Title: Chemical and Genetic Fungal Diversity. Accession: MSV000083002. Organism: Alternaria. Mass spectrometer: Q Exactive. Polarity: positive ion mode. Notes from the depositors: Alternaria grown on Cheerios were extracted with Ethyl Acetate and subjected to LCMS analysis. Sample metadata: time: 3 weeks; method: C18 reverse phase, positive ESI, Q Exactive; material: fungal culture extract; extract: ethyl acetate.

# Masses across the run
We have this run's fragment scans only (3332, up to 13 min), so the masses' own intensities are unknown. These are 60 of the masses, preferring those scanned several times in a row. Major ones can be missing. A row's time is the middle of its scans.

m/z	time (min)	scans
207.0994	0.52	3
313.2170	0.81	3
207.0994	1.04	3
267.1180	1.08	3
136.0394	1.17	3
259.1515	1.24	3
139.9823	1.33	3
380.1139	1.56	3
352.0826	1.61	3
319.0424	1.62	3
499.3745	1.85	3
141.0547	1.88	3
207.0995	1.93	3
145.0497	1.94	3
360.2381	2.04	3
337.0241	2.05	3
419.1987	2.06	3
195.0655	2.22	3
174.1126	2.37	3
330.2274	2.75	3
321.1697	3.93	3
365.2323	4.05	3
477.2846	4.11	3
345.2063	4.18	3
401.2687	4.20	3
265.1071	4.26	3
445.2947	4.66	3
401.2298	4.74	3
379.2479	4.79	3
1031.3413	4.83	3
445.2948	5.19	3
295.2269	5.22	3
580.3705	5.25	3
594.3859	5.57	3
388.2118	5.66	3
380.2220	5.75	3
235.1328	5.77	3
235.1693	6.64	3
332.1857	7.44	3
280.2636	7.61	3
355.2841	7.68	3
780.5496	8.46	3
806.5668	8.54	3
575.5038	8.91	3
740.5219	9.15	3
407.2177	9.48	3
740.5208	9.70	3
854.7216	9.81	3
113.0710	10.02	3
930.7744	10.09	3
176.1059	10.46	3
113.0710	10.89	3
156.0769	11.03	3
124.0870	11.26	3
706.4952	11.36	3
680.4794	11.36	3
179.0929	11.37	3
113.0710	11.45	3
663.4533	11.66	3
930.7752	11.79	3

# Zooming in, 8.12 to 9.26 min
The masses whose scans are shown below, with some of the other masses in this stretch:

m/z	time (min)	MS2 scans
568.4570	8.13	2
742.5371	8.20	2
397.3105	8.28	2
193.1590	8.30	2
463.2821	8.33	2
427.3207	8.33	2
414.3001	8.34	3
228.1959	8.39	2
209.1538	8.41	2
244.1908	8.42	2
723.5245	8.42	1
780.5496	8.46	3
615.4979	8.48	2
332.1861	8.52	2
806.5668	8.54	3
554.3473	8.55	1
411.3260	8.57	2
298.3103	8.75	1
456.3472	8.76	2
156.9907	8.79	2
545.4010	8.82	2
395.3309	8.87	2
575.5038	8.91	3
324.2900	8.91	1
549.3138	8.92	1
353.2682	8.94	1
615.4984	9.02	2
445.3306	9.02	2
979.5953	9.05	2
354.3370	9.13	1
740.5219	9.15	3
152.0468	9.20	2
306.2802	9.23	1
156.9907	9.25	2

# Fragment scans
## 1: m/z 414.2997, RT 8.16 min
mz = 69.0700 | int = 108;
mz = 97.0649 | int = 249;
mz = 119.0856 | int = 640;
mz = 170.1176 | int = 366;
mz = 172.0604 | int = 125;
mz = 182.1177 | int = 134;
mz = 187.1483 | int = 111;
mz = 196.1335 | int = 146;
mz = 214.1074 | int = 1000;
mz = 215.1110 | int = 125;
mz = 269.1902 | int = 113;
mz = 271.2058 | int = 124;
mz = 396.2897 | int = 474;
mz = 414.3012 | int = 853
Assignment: C26H40NO3+; most likely C26H39NO3 as [M+H]+. No structure assigned. (p = 0.97).
Annotated peaks:
  69.0700 = C5H9+
  97.0649 = C6H9O+
  119.0856 = C9H11+
  170.1176 = C9H16NO2+
  182.1177 = C10H16NO2+
  187.1483 = C14H19+
  196.1335 = C11H18NO2+
  269.1902 = C19H25O+
  271.2058 = C19H27O+
  396.2897 = C26H38NO2+ (H2O lost)
  414.3012 = C26H40NO3+ (precursor)
Ranked candidates for C26H39NO3 [M+H]+:
  CC=C(C)C1C=CC2CC(C)CC(C)C2C1C(O)=C1C(=O)C(C(C)CC)N(C)C1=O (28%)
  Trichobotrysin E, CC=C(C)C1C(C)=CC2CCCC(C)C2C1C(O)=C1C(=O)C(C(C)CC)N(C)C1=O (17%)
  none of these (55%)

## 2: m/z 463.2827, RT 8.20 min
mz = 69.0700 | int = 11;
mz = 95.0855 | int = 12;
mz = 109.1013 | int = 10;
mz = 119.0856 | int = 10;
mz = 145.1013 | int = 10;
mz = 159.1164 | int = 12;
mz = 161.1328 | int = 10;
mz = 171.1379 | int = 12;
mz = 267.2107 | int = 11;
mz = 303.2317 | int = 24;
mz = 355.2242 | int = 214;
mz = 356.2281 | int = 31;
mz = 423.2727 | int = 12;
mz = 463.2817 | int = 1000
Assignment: C28H40NaO4+; most likely C28H40O4 as [M+Na]+. No structure assigned. (p = 0.77).
Annotated peaks:
  69.0700 = C5H9+
  95.0855 = C7H11+
  109.1013 = C8H13+
  119.0856 = C9H11+
  145.1013 = C11H13+
  159.1164 = C12H15+
  161.1328 = C12H17+
  171.1379 = C10H19O2+
  267.2107 = C20H27+
  303.2317 = C20H31O2+
  355.2242 = C21H32NaO3+
  463.2817 = C28H40NaO4+ (precursor)
Ranked candidates for C28H40O4 [M+Na]+:
  Jiangxienone, CC(C)C(C)C=CC(C)C1CCC2C(=CC(=O)OC3(C)CCC=CC3=O)C(=O)CCC21C (43%)
  none of these (57%)

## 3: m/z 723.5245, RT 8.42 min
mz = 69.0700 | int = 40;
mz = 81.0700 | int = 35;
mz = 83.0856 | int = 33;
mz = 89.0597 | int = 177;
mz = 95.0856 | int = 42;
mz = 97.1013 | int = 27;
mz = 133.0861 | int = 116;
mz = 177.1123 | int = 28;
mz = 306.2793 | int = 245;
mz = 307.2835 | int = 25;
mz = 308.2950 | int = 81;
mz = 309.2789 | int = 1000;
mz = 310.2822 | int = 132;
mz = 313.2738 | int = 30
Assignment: The ion is C38H75O12+. (p = 0.97). Likely class: Fatty Acyls.
Annotated peaks:
  89.0597 = C4H9O2+
  95.0856 = C7H11+
  133.0861 = C6H13O3+
  309.2789 = C20H37O2+

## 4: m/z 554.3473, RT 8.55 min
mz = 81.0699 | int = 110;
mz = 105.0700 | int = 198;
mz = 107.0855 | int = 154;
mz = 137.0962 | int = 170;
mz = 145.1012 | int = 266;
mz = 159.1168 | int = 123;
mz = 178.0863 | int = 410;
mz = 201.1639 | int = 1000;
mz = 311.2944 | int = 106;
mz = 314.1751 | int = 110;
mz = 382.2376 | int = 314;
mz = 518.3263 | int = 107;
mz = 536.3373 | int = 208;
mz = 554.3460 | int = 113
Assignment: Precursor ion composition C33H48NO6+; no structure assigned.
Annotated peaks:
  81.0699 = C6H9+
  105.0700 = C8H9+
  107.0855 = C8H11+
  137.0962 = C9H13O+
  145.1012 = C11H13+
  159.1168 = C12H15+
  178.0863 = C10H12NO2+
  201.1639 = C15H21+
  311.2944 = C20H39O2+
  314.1751 = C19H24NO3+
  382.2376 = C24H32NO3+
  518.3263 = C33H44NO4+ (2 H2O lost)
  536.3373 = C33H46NO5+ (H2O lost)
  554.3460 = C33H48NO6+ (precursor)

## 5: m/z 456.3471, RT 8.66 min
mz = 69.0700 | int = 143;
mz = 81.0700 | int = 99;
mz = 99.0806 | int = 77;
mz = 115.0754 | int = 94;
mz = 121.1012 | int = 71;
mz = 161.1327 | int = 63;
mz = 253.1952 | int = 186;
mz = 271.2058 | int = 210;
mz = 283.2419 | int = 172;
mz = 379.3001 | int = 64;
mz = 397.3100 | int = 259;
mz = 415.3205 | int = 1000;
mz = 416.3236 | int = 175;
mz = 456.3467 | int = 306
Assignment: Ion formula probably C29H46NO3+. (p = 0.55).
Annotated peaks:
  69.0700 = C5H9+
  81.0700 = C6H9+
  99.0806 = C6H11O+
  115.0754 = C6H11O2+
  161.1327 = C12H17+
  253.1952 = C19H25+
  271.2058 = C19H27O+
  283.2419 = C21H31+
  379.3001 = C27H39O+ (C2H7NO2 lost)
  397.3100 = C27H41O2+ (C2H5NO lost)
  415.3205 = C27H43O3+ (C2H3N lost)
  456.3467 = C29H46NO3+ (precursor)

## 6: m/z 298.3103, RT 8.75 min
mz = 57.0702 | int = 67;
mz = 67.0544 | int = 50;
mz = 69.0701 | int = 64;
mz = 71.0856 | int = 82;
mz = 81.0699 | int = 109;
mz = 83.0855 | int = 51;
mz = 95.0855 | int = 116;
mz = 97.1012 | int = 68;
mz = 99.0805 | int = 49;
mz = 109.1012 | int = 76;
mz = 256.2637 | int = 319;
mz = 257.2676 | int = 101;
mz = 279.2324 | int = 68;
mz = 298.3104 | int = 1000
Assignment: The ion is C19H40NO+. (p = 0.98).
Annotated peaks:
  57.0702 = C4H9+
  67.0544 = C5H7+
  69.0701 = C5H9+
  71.0856 = C5H11+
  81.0699 = C6H9+
  83.0855 = C6H11+
  95.0855 = C7H11+
  97.1012 = C7H13+
  99.0805 = C6H11O+
  109.1012 = C8H13+
  256.2637 = C16H34NO+ (C3H6 lost)
  298.3104 = C19H40NO+ (precursor)

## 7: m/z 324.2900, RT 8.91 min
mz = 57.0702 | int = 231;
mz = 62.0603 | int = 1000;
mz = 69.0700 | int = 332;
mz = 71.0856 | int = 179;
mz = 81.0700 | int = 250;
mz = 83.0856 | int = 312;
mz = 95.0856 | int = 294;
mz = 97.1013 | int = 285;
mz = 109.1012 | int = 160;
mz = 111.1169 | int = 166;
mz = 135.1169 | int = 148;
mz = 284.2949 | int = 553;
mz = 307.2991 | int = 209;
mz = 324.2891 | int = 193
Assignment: Fragments are those of a N-acylethanolamine. Mass fits NAE 18:2, C20H37NO2, as [M+H]+.
Annotated peaks:
  57.0702 = C4H9+
  62.0603 = C2H8NO+
  69.0700 = C5H9+
  71.0856 = C5H11+
  81.0700 = C6H9+
  83.0856 = C6H11+
  95.0856 = C7H11+
  97.1013 = C7H13+
  109.1012 = C8H13+
  111.1169 = C8H15+
  135.1169 = C10H15+
  324.2891 = C20H38NO2+ (precursor)

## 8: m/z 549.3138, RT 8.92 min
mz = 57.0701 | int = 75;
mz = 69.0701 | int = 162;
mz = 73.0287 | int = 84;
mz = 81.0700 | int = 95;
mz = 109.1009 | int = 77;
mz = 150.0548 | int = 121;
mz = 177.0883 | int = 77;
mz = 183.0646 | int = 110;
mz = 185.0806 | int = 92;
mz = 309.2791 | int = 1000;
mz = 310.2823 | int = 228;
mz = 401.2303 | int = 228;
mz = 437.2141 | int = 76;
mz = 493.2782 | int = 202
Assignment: By mass alone: 109.1009 C8H13+, 81.0700 C6H9+, 73.0287 C3H5O2+, 69.0701 C5H9+, 57.0701 C4H9+.

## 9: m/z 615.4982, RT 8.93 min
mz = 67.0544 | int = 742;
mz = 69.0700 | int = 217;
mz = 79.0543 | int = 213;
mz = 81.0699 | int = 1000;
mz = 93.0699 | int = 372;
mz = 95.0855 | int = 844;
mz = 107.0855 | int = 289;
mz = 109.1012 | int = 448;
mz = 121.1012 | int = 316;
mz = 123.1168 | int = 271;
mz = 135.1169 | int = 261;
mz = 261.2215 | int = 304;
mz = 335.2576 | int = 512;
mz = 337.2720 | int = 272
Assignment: The ion is C39H67O5+. (p = 0.98).
Annotated peaks:
  67.0544 = C5H7+
  69.0700 = C5H9+
  79.0543 = C6H7+
  81.0699 = C6H9+
  93.0699 = C7H9+
  95.0855 = C7H11+
  107.0855 = C8H11+
  109.1012 = C8H13+
  123.1168 = C9H15+
  135.1169 = C10H15+
  261.2215 = C18H29O+
  335.2576 = C21H35O3+

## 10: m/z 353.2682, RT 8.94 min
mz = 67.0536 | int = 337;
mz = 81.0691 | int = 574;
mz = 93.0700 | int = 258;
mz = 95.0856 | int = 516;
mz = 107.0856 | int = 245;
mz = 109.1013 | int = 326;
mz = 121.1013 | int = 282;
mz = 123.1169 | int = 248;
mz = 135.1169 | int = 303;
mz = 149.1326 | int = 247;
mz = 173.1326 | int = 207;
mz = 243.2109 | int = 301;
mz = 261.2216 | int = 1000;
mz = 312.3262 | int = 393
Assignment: The ion is C21H37O4+. (p = 1.00). Likely class: Fatty Acyls.
Annotated peaks:
  67.0536 = C5H7+
  81.0691 = C6H9+
  93.0700 = C7H9+
  95.0856 = C7H11+
  107.0856 = C8H11+
  109.1013 = C8H13+
  123.1169 = C9H15+
  135.1169 = C10H15+
  149.1326 = C11H17+
  173.1326 = C13H17+
  243.2109 = C18H27+
  261.2216 = C18H29O+ (C3H8O3 lost)

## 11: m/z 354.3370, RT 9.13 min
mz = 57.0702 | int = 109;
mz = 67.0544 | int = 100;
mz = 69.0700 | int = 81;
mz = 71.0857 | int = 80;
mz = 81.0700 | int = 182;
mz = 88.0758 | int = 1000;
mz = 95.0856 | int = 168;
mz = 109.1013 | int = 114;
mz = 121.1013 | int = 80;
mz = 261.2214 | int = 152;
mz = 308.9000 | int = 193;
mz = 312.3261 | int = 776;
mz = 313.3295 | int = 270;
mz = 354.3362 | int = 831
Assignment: The ion is C22H44NO2+. (p = 0.98).
Annotated peaks:
  57.0702 = C4H9+
  67.0544 = C5H7+
  69.0700 = C5H9+
  71.0857 = C5H11+
  81.0700 = C6H9+
  88.0758 = C4H10NO+
  95.0856 = C7H11+
  109.1013 = C8H13+
  312.3261 = C20H42NO+ (C2H2O lost)
  354.3362 = C22H44NO2+ (precursor)

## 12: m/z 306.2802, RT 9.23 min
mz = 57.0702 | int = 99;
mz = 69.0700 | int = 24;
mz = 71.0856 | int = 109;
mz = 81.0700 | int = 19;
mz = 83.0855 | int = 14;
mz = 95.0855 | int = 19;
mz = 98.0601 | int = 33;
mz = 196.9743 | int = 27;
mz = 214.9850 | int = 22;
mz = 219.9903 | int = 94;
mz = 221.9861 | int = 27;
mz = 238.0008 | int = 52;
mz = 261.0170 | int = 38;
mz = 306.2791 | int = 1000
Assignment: The ion is C20H36NO+. May be an in-source fragment. (p = 0.98).
Annotated peaks:
  57.0702 = C4H9+
  69.0700 = C5H9+
  71.0856 = C5H11+
  81.0700 = C6H9+
  83.0855 = C6H11+
  95.0855 = C7H11+
  98.0601 = C5H8NO+
  306.2791 = C20H36NO+ (precursor)

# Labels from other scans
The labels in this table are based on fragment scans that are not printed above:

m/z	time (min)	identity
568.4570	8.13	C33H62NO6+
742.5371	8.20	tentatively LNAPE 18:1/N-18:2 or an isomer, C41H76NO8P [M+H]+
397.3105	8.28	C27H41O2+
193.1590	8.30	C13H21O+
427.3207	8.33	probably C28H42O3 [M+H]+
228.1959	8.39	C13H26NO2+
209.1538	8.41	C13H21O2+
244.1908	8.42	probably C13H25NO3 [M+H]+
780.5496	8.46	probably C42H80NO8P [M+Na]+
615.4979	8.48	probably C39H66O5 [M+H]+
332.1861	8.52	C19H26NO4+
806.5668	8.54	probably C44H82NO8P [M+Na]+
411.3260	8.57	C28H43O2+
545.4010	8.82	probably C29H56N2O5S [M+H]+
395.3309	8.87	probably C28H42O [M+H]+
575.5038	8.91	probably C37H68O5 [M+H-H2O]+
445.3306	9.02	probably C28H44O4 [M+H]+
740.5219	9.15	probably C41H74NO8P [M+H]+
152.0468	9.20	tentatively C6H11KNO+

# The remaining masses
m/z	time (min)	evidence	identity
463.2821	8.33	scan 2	probably C28H40O4 [M+Na]+
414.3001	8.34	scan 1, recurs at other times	probably C26H39NO3 [M+H]+ (perhaps background, or a peak's tail)
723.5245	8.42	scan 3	C38H75O12+
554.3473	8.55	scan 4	C33H48NO6+
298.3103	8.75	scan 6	C19H40NO+
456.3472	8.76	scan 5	tentatively C29H46NO3+
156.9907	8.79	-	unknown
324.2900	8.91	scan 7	NAE 18:2, C20H37NO2 [M+H]+
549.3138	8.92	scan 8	unknown
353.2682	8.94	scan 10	C21H37O4+
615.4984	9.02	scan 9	C39H67O5+
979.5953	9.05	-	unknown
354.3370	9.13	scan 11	C22H44NO2+
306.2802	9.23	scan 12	probably C20H36NO+
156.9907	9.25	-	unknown